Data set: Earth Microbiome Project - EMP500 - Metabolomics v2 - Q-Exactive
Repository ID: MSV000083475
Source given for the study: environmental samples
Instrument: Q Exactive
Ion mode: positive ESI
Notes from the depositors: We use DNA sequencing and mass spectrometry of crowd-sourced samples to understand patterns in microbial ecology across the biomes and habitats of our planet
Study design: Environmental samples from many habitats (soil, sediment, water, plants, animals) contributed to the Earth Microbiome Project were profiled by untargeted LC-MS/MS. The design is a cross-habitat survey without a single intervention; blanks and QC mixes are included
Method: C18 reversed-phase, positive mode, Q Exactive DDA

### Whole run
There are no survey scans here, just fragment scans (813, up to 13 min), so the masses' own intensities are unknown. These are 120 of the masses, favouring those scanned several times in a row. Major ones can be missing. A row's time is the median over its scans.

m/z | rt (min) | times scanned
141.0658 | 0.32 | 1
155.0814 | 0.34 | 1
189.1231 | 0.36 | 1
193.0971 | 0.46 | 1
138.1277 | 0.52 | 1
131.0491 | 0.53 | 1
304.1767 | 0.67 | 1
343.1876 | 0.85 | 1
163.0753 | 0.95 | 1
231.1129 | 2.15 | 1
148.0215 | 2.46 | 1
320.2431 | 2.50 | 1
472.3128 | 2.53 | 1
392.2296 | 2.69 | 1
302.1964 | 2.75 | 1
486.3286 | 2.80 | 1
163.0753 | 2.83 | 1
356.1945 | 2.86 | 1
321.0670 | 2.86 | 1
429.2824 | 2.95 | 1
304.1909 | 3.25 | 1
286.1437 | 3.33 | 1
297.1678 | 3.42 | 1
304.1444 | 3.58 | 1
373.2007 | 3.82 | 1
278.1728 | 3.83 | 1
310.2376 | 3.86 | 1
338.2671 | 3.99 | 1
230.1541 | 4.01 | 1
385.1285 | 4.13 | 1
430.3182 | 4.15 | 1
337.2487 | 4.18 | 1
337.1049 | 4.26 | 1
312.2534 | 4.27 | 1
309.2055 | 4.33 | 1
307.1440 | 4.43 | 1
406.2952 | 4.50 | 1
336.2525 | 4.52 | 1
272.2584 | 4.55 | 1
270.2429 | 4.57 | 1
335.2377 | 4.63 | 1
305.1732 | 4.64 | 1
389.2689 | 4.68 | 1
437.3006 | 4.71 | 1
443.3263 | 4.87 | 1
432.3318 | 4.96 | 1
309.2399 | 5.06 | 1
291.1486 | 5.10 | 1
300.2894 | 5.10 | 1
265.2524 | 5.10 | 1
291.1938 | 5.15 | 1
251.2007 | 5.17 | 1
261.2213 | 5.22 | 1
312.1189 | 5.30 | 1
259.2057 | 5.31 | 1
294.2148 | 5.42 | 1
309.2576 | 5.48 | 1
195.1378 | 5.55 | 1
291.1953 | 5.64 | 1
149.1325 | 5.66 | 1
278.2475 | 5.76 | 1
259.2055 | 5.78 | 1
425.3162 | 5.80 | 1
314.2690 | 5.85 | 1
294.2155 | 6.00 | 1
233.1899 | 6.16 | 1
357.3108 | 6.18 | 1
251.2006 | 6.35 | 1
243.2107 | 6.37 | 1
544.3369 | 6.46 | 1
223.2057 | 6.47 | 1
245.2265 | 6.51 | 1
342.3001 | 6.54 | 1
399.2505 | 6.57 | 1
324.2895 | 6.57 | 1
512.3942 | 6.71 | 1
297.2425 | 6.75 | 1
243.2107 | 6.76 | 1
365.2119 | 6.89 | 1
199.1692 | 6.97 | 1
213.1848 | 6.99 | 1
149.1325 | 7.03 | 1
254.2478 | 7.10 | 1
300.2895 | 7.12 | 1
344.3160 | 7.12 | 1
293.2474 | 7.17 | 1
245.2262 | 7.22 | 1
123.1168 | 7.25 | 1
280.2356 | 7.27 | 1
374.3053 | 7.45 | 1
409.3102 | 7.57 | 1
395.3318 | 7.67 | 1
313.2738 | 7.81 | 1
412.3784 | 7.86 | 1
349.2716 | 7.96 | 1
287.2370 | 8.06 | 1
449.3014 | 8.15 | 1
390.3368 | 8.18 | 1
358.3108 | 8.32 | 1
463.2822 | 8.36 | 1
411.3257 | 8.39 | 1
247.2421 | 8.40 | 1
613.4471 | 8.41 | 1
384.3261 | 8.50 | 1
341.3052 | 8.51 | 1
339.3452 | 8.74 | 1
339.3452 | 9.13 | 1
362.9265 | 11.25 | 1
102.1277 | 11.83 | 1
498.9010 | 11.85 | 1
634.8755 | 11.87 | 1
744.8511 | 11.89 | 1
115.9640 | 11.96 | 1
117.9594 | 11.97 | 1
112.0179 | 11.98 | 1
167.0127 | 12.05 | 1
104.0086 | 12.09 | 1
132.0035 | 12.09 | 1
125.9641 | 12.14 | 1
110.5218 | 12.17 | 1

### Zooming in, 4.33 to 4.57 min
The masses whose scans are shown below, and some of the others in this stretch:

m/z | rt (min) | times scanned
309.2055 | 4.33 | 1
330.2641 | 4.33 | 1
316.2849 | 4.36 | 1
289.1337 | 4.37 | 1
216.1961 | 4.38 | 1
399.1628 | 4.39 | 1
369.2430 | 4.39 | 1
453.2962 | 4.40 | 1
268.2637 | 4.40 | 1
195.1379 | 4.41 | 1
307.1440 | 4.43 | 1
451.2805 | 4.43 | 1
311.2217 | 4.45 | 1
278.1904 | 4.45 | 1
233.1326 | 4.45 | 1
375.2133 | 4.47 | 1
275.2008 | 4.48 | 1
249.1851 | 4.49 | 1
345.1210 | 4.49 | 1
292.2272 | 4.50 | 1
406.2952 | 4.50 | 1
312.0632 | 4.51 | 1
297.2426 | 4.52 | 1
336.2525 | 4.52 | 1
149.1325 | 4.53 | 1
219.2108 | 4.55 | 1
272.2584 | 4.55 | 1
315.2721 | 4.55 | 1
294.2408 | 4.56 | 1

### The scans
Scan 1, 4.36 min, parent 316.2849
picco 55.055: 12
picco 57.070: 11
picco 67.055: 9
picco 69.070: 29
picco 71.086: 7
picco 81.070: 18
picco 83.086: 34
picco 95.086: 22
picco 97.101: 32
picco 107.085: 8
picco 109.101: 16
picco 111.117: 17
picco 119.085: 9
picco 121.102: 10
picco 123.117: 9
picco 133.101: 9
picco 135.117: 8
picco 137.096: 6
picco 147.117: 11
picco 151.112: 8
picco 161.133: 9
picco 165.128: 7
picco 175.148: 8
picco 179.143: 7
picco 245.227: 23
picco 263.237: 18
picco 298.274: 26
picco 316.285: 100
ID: Ion formula C18H38NO3+; adduct and structure open.
Peak assignments:
  55.055 C4H7+
  57.070 C4H9+
  67.055 C5H7+
  69.070 C5H9+
  71.086 C5H11+
  81.070 C6H9+
  83.086 C6H11+
  95.086 C7H11+
  97.101 C7H13+
  107.085 C8H11+
  109.101 C8H13+
  111.117 C8H15+
  119.085 C9H11+
  123.117 C9H15+
  133.101 C10H13+
  135.117 C10H15+
  137.096 C9H13O+
  147.117 C11H15+
  151.112 C10H15O+
  161.133 C12H17+
  165.128 C11H17O+
  245.227 C18H29+
  263.237 C18H31O+ (loss of 2 H2O + NH3)
  298.274 C18H36NO2+ (loss of H2O)
  316.285 precursor

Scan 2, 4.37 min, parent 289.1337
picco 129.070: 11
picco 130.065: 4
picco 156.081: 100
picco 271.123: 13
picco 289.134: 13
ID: Ion formula C19H17N2O+; adduct and structure open.
Peak assignments:
  129.070 C10H9+ (loss of C9H8N2O)
  156.081 C11H10N+ (loss of C8H7NO)
  271.123 C19H15N2+ (loss of H2O)
  289.134 precursor

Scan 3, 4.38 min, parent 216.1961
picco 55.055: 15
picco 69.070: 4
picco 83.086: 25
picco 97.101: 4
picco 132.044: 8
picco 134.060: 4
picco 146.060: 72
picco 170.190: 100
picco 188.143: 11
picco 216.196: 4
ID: Ion C12H26NO2+, likely [M+H]+ of C12H25NO2; structure open.
Peak assignments:
  55.055 C4H7+ (loss of C8H19NO2)
  83.086 C6H11+ (loss of C6H15NO2)
  170.190 C11H24N+ (loss of CH2O2)
  216.196 precursor
Chance of each structure for C12H25NO2 [M+H]+:
  0.46 2-aminododecanoic acid, CCCCCCCCCCC(N)C(=O)O
  0.08 CC(C)CCCCCCCC(N)C(=O)O (in silico)
  0.46 other

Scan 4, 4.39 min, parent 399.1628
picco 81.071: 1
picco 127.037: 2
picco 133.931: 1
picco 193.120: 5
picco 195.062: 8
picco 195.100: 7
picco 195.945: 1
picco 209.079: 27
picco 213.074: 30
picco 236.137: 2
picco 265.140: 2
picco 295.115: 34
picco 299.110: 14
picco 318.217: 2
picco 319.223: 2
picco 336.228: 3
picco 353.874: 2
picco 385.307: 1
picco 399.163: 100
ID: Ion C17H28NaO9+, likely [M+Na]+ of C17H28O9; structure open. Likely class: Carboxylic acids and derivatives.
Peak assignments:
  127.037 C4H8NaO3+
  193.120 C10H18NaO2+
  195.062 C8H12NaO4+
  195.100 C9H16NaO3+
  209.079 C9H14NaO4+ (loss of C8H14O5)
  213.074 C8H14NaO5+ (loss of C9H14O4)
  265.140 C13H22NaO4+ (loss of C4H6O5)
  295.115 C13H20NaO6+ (loss of C4H8O3)
  299.110 C12H20NaO7+ (loss of C5H8O2)
  399.163 precursor
Chance of each structure for C17H28O9 [M+Na]+:
  0.20 COC(=O)CC(C)OC(=O)CC(C)OC(=O)CC(C)OC(=O)CC(C)O (in silico)
  0.80 other

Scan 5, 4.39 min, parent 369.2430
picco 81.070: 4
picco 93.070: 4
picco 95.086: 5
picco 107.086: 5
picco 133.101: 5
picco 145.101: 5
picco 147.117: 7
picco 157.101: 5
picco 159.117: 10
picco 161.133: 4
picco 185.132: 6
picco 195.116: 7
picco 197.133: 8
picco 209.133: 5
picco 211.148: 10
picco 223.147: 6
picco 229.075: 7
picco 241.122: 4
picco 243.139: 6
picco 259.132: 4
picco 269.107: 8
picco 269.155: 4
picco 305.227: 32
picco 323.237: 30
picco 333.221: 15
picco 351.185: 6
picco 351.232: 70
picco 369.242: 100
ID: Ion formula C24H33O3+; adduct and structure open.
Peak assignments:
  81.070 C6H9+
  93.070 C7H9+
  95.086 C7H11+
  107.086 C8H11+
  133.101 C10H13+
  145.101 C11H13+
  147.117 C11H15+
  157.101 C12H13+
  159.117 C12H15+
  161.133 C12H17+
  185.132 C14H17+ (loss of C10H16O3)
  195.116 C15H15+ (loss of C9H18O3)
  197.133 C15H17+ (loss of C9H16O3)
  209.133 C16H17+ (loss of C8H16O3)
  211.148 C16H19+ (loss of C8H14O3)
  223.147 C17H19+ (loss of C7H14O3)
  241.122 C16H17O2+ (loss of C8H16O)
  243.139 C16H19O2+ (loss of C8H14O)
  259.132 C16H19O3+ (loss of C8H14)
  305.227 C23H29+ (loss of CH2O2 + H2O)
  323.237 C23H31O+ (loss of CH2O2)
  333.221 C24H29O+ (loss of 2 H2O)
  351.232 C24H31O2+ (loss of H2O)
  369.242 precursor

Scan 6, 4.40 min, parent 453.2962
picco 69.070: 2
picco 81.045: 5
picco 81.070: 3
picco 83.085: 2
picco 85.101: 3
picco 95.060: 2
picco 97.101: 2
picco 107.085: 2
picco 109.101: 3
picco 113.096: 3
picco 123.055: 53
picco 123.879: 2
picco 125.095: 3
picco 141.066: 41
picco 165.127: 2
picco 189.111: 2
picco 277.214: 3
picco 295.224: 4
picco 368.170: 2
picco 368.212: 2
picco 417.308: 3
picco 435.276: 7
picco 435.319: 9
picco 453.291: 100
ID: Ranked ion formulas (unconfirmed): C24H41N2O6+ 0.52. Under C24H41N2O6+: peaks explained: 295.224 C13H31N2O5+, 141.066 C6H9N2O2+, 125.095 C8H13O+, 123.055 C6H7N2O+, 113.096 C7H13O+, 109.101 C8H13+, 97.101 C7H13+, 85.101 C6H13+, 83.085 C6H11+, 81.070 C6H9+, 81.045 C4H5N2+, 69.070 C5H9+. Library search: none.

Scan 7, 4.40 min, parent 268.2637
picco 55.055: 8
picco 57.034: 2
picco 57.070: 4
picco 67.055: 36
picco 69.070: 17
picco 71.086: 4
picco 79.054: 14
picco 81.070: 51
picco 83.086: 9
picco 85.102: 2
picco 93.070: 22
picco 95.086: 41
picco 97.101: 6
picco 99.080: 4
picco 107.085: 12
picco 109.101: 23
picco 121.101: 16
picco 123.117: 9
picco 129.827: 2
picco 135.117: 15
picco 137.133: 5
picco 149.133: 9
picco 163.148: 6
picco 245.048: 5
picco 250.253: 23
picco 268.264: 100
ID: Ion C17H34NO+, likely [M+H]+ of C17H33NO; structure open.
Peak assignments:
  55.055 C4H7+
  57.034 C3H5O+
  57.070 C4H9+
  67.055 C5H7+
  69.070 C5H9+ (loss of C12H25NO)
  71.086 C5H11+ (loss of C12H23NO)
  79.054 C6H7+
  81.070 C6H9+ (loss of C11H25NO)
  83.086 C6H11+ (loss of C11H23NO)
  85.102 C6H13+ (loss of C11H21NO)
  93.070 C7H9+
  95.086 C7H11+ (loss of C10H23NO)
  97.101 C7H13+ (loss of C10H21NO)
  99.080 C6H11O+ (loss of C11H23N)
  107.085 C8H11+
  109.101 C8H13+ (loss of C9H21NO)
  123.117 C9H15+ (loss of C8H19NO)
  135.117 C10H15+
  137.133 C10H17+ (loss of C7H17NO)
  250.253 C17H32N+ (loss of H2O)
  268.264 precursor

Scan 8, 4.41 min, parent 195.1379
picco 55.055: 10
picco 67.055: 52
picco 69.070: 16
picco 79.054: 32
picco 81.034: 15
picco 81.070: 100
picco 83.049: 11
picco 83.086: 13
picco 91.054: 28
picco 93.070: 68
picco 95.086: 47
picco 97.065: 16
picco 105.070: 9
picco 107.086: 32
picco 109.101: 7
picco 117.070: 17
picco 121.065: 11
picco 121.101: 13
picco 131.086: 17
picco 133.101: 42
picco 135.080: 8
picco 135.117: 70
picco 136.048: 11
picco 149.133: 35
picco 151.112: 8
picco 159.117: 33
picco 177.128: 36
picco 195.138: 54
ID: Ion formula C12H19O2+; adduct and structure open.
Peak assignments:
  55.055 C4H7+ (loss of C8H12O2)
  67.055 C5H7+ (loss of C7H12O2)
  69.070 C5H9+ (loss of C7H10O2)
  79.054 C6H7+ (loss of C6H12O2)
  81.034 C5H5O+ (loss of C7H14O)
  81.070 C6H9+ (loss of C6H10O2)
  83.049 C5H7O+ (loss of C7H12O)
  83.086 C6H11+ (loss of C6H8O2)
  91.054 C7H7+ (loss of C5H12O2)
  93.070 C7H9+ (loss of C5H10O2)
  95.086 C7H11+ (loss of C5H8O2)
  97.065 C6H9O+ (loss of C6H10O)
  105.070 C8H9+ (loss of C4H10O2)
  107.086 C8H11+ (loss of C4H8O2)
  109.101 C8H13+ (loss of C4H6O2)
  117.070 C9H9+
  121.065 C8H9O+ (loss of C4H10O)
  131.086 C10H11+
  133.101 C10H13+ (loss of C2H6O2)
  135.080 C9H11O+ (loss of C3H8O)
  135.117 C10H15+ (loss of C2H4O2)
  149.133 C11H17+ (loss of CH2O2)
  151.112 C10H15O+ (loss of C2H4O)
  159.117 C12H15+ (loss of 2 H2O)
  177.128 C12H17O+ (loss of H2O)
  195.138 precursor

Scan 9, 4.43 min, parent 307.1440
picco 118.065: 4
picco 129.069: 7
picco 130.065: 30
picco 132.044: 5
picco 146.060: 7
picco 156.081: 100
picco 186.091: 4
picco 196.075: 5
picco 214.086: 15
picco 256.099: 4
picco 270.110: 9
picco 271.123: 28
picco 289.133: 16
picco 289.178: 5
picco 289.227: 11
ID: Ion C19H19N2O2+, likely [M+H]+ of C19H18N2O2; structure open.
Peak assignments:
  118.065 C8H8N+ (loss of C11H11NO2)
  129.069 C10H9+ (loss of C9H10N2O2)
  130.065 C9H8N+ (loss of C10H11NO2)
  132.044 C8H6NO+ (loss of C11H13NO)
  146.060 C9H8NO+ (loss of C10H11NO)
  156.081 C11H10N+ (loss of C8H9NO2)
  186.091 C12H12NO+ (loss of C7H7NO)
  196.075 C13H10NO+ (loss of C6H9NO)
  214.086 C13H12NO2+ (loss of C6H7N)
  271.123 C19H15N2+ (loss of 2 H2O)

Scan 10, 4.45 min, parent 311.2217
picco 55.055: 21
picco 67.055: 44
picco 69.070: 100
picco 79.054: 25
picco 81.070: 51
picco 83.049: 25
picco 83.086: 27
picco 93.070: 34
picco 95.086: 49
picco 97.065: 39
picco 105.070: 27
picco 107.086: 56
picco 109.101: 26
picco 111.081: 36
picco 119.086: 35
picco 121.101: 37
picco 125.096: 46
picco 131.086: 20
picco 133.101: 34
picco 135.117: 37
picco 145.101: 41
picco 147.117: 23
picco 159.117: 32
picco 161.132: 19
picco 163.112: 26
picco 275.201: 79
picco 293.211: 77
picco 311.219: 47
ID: Ion formula C18H31O4+; adduct and structure open.
Peak assignments:
  55.055 C4H7+
  67.055 C5H7+
  69.070 C5H9+
  79.054 C6H7+
  81.070 C6H9+
  83.049 C5H7O+
  83.086 C6H11+
  93.070 C7H9+
  95.086 C7H11+
  97.065 C6H9O+
  105.070 C8H9+
  107.086 C8H11+
  109.101 C8H13+
  111.081 C7H11O+
  119.086 C9H11+ (loss of C9H20O4)
  125.096 C8H13O+ (loss of C10H18O3)
  131.086 C10H11+
  133.101 C10H13+ (loss of C8H18O4)
  135.117 C10H15+ (loss of C8H16O4)
  145.101 C11H13+
  147.117 C11H15+ (loss of C7H16O4)
  159.117 C12H15+
  161.132 C12H17+ (loss of C6H14O4)
  163.112 C11H15O+ (loss of C7H16O3)
  275.201 C18H27O2+ (loss of 2 H2O)
  293.211 C18H29O3+ (loss of H2O)
  311.219 precursor

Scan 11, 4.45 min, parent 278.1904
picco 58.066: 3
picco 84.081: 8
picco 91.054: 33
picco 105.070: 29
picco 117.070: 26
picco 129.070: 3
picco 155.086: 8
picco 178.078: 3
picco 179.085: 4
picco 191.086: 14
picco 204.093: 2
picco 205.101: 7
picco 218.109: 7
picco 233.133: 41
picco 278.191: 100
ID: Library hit: Amitriptyline; C20H23N; [M+H]+; CN(C)CCC=C1c2ccccc2CCc2ccccc21. A positional isomer or stereoisomer could give the same spectrum.
Peak assignments:
  58.066 C3H8N+ dimethyliminium
  84.081 C5H10N+ (loss of C15H14)
  91.054 C7H7+ benzyl/tropylium
  105.070 C8H9+ (loss of C12H15N)
  117.070 C9H9+ (loss of C11H15N)
  129.070 C10H9+ (loss of C10H15N)
  155.086 C12H11+ (loss of C8H13N)
  179.085 C14H11+ (loss of C6H13N)
  191.086 C15H11+ (loss of C5H13N)
  205.101 C16H13+ (*C=C1c2ccccc2CCc2ccccc21)
  218.109 C17H14+•
  233.133 C18H17+ (loss of C2H7N)
  278.191 precursor

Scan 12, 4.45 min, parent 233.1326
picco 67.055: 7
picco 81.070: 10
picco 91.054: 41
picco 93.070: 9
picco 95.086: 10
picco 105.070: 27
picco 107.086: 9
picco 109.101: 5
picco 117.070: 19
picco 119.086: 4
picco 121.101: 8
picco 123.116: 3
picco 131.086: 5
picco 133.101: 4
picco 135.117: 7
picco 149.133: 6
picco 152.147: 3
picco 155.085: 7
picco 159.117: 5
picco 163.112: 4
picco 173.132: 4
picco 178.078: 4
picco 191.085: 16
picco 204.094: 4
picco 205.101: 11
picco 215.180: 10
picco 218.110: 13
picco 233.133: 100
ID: Ion formula C18H17+; adduct and structure open.
Peak assignments:
  67.055 C5H7+ (loss of C13H10)
  81.070 C6H9+ (loss of C12H8)
  91.054 C7H7+ (loss of C11H10)
  93.070 C7H9+ (loss of C11H8)
  95.086 C7H11+ (loss of C11H6)
  105.070 C8H9+ (loss of C10H8)
  107.086 C8H11+ (loss of C10H6)
  117.070 C9H9+ (loss of C9H8)
  119.086 C9H11+ (loss of C9H6)
  131.086 C10H11+ (loss of C8H6)
  133.101 C10H13+ (loss of C8H4)
  155.085 C12H11+ (loss of C6H6)
  191.085 C15H11+ (loss of C3H6)
  205.101 C16H13+ (loss of C2H4)
  218.110 C17H14+•
  233.133 precursor

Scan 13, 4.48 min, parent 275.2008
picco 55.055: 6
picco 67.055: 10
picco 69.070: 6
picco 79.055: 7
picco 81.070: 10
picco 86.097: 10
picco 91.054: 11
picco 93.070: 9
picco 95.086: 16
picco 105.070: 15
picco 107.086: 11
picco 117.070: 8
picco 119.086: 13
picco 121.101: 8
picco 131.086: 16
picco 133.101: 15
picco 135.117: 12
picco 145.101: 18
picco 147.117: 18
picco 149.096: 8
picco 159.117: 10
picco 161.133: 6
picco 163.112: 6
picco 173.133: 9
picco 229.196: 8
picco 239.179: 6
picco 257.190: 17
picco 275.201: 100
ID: Mass differences fit H2O to 257.190, 2 H2O to 239.179, CH2O2 to 229.196. Fragments with one fitting formula: 163.112 C11H15O+, 161.133 C12H17+, 159.117 C12H15+, 149.096 C10H13O+, 147.117 C11H15+, 145.101 C11H13+, 135.117 C10H15+, 133.101 C10H13+, 131.086 C10H11+, 119.086 C9H11+, 117.070 C9H9+, 107.086 C8H11+, 105.070 C8H9+, 95.086 C7H11+, 93.070 C7H9+, 91.054 C7H7+, 86.097 C5H12N+, 81.070 C6H9+, 79.055 C6H7+, 69.070 C5H9+, 67.055 C5H7+, 55.055 C4H7+. Often a marker: 91.054 (benzyl or tropylium), 86.097 (leucine or isoleucine immonium); isomers are possible. No confident formula. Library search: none.

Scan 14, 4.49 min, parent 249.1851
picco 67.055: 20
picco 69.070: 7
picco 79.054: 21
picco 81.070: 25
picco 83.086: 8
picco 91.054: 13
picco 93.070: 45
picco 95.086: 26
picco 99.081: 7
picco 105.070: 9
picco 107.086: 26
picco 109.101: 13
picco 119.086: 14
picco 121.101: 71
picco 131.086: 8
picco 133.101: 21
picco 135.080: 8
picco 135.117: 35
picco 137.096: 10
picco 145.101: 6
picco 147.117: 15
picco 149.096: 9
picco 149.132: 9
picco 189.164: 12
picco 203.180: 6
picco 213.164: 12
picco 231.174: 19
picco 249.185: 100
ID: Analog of FA 18:4; mass difference -28.0313, -C2H4. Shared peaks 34, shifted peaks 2. So [M+H]+ of C16H24O2. Most simply C2H4 fewer (chain two carbons shorter), position undetermined. The link is tentative.
Peak assignments:
  67.055 C5H7+ (loss of C11H18O2)
  69.070 C5H9+ (loss of C11H16O2)
  79.054 C6H7+ (loss of C10H18O2)
  81.070 C6H9+ (loss of C10H16O2)
  83.086 C6H11+ (loss of C10H14O2)
  91.054 C7H7+ (loss of C9H18O2)
  93.070 C7H9+ (loss of C9H16O2)
  95.086 C7H11+ (loss of C9H14O2)
  99.081 C6H11O+ (loss of C10H14O)
  105.070 C8H9+ (loss of C8H16O2)
  107.086 C8H11+ (loss of C8H14O2)
  109.101 C8H13+ (loss of C8H12O2)
  119.086 C9H11+ (loss of C7H14O2)
  131.086 C10H11+ (loss of C6H14O2)
  133.101 C10H13+ (loss of C6H12O2)
  135.117 C10H15+ (loss of C6H10O2)
  137.096 C9H13O+ (loss of C7H12O)
  145.101 C11H13+ (loss of C5H12O2)
  147.117 C11H15+ (loss of C5H10O2)
  149.132 C11H17+ (loss of C5H8O2)
  231.174 C16H23O+ (loss of H2O)
  249.185 precursor

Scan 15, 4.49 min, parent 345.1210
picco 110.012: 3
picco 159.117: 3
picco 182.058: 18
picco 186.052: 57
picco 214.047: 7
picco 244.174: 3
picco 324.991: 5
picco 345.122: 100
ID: Fragments with one fitting formula: 159.117 C12H15+. Ranked ion formulas (unconfirmed): C14H22N2O6P+ 0.22; C12H25O9S+ 0.09. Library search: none.

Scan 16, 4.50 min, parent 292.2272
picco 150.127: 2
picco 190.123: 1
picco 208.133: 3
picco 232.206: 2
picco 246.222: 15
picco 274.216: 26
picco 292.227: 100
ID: Ion C18H30NO2+, likely [M+H]+ of C18H29NO2; structure open.
Peak assignments:
  150.127 C10H16N+ (loss of C8H14O2)
  208.133 C12H18NO2+ (loss of C6H12)
  232.206 C16H26N+ (loss of C2H4O2)
  246.222 C17H28N+ (loss of CH2O2)
  274.216 C18H28NO+ (loss of H2O)
  292.227 precursor

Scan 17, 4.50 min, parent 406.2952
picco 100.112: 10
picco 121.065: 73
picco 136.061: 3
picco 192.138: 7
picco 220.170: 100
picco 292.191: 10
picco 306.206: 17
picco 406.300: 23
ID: Tentative composition C24H40NO4+.
Peak assignments:
  100.112 C6H14N+
  121.065 C8H9O+
  192.138 C12H18NO+
  220.170 C14H22NO+ (loss of C10H18O3)
  292.191 C17H26NO3+ (loss of C7H14O)
  306.206 C18H28NO3+ (loss of C6H12O)

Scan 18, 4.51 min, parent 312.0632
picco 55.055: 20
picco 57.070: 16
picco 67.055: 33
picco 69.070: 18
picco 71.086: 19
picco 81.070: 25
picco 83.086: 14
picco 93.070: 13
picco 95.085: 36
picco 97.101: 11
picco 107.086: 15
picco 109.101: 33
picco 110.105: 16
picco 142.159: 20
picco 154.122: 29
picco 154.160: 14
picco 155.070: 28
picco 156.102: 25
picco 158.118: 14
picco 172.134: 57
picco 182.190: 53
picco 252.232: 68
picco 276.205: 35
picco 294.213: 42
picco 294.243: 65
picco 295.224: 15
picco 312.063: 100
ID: Fragments with one fitting formula: 155.070 C8H11O3+, 109.101 C8H13+, 107.086 C8H11+, 97.101 C7H13+, 95.085 C7H11+, 93.070 C7H9+, 83.086 C6H11+, 81.070 C6H9+, 71.086 C5H11+, 69.070 C5H9+, 67.055 C5H7+, 57.070 C4H9+. No confident formula. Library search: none.

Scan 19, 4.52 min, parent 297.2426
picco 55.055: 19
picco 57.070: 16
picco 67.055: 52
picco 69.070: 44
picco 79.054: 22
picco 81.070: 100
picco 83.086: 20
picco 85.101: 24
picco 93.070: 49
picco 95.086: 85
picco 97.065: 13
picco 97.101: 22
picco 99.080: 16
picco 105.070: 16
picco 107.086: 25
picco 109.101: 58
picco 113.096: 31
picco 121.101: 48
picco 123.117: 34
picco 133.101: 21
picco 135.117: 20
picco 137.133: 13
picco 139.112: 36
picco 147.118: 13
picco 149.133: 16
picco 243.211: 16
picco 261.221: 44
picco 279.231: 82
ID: Ion formula C18H33O3+; adduct and structure open.
Peak assignments:
  55.055 C4H7+
  57.070 C4H9+
  67.055 C5H7+
  69.070 C5H9+
  79.054 C6H7+
  81.070 C6H9+
  83.086 C6H11+
  85.101 C6H13+
  93.070 C7H9+
  95.086 C7H11+
  97.065 C6H9O+
  97.101 C7H13+
  99.080 C6H11O+ (loss of C12H22O2)
  105.070 C8H9+
  107.086 C8H11+ (loss of C10H22O3)
  109.101 C8H13+ (loss of C10H20O3)
  113.096 C7H13O+ (loss of C11H20O2)
  123.117 C9H15+ (loss of C9H18O3)
  133.101 C10H13+
  135.117 C10H15+ (loss of C8H18O3)
  137.133 C10H17+ (loss of C8H16O3)
  139.112 C9H15O+ (loss of C9H18O2)
  147.118 C11H15+
  149.133 C11H17+ (loss of C7H16O3)
  243.211 C18H27+ (loss of 3 H2O)
  261.221 C18H29O+ (loss of 2 H2O)
  279.231 C18H31O2+ (loss of H2O)

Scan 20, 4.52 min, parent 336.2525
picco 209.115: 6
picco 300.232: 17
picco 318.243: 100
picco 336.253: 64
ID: Tentative composition C20H34NO3+.
Peak assignments:
  300.232 C20H30NO+ (loss of 2 H2O)
  318.243 C20H32NO2+ (loss of H2O)
  336.253 precursor

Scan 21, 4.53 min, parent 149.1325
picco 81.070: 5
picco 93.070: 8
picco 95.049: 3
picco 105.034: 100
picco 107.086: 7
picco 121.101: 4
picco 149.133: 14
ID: Ion formula C11H17+; adduct and structure open. This scan alone may not settle the call.

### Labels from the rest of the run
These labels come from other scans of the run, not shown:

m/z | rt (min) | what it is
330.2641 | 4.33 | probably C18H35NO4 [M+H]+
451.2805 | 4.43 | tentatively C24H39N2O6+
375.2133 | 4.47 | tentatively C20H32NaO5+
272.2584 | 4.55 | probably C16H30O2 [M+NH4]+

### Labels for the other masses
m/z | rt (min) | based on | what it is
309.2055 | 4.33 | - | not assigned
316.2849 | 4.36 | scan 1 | C18H38NO3+
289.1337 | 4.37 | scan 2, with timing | probably [M+H-H2O]+ of the molecule that gives 307.1440 (C19H18N2O2)
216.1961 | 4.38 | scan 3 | probably C12H25NO2 [M+H]+
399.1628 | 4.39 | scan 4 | probably C17H28O9 [M+Na]+
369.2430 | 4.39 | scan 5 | C24H33O3+
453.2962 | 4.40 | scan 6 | not assigned
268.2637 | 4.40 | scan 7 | probably C17H33NO [M+H]+
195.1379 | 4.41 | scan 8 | C12H19O2+
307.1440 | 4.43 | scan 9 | probably C19H18N2O2 [M+H]+
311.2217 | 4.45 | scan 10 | C18H31O4+
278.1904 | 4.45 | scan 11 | putatively Amitriptyline, C20H23N [M+H]+
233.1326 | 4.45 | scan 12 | C18H17+
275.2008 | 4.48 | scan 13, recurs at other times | not assigned (perhaps background, or a peak's tail)
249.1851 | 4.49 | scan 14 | probably C16H24O2 [M+H]+
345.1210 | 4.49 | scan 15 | not assigned
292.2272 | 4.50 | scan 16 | probably C18H29NO2 [M+H]+
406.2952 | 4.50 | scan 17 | tentatively C24H40NO4+
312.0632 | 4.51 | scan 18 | not assigned
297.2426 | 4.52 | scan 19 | C18H33O3+
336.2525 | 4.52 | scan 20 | tentatively C20H34NO3+
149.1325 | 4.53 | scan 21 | probably C11H17+
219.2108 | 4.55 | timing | probably [M+H-2H2O]+ of the molecule that gives 272.2584 (C16H30O2)
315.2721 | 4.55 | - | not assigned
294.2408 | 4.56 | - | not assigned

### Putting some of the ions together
- At 4.43 min, 2 masses probably come from one molecule, C19H18N2O2: 307.1440 [M+H]+ and 289.1337 [M+H-H2O]+.
- At 4.55 min, 2 masses probably come from one molecule, C16H30O2: 272.2584 [M+NH4]+ and 219.2108 [M+H-2H2O]+.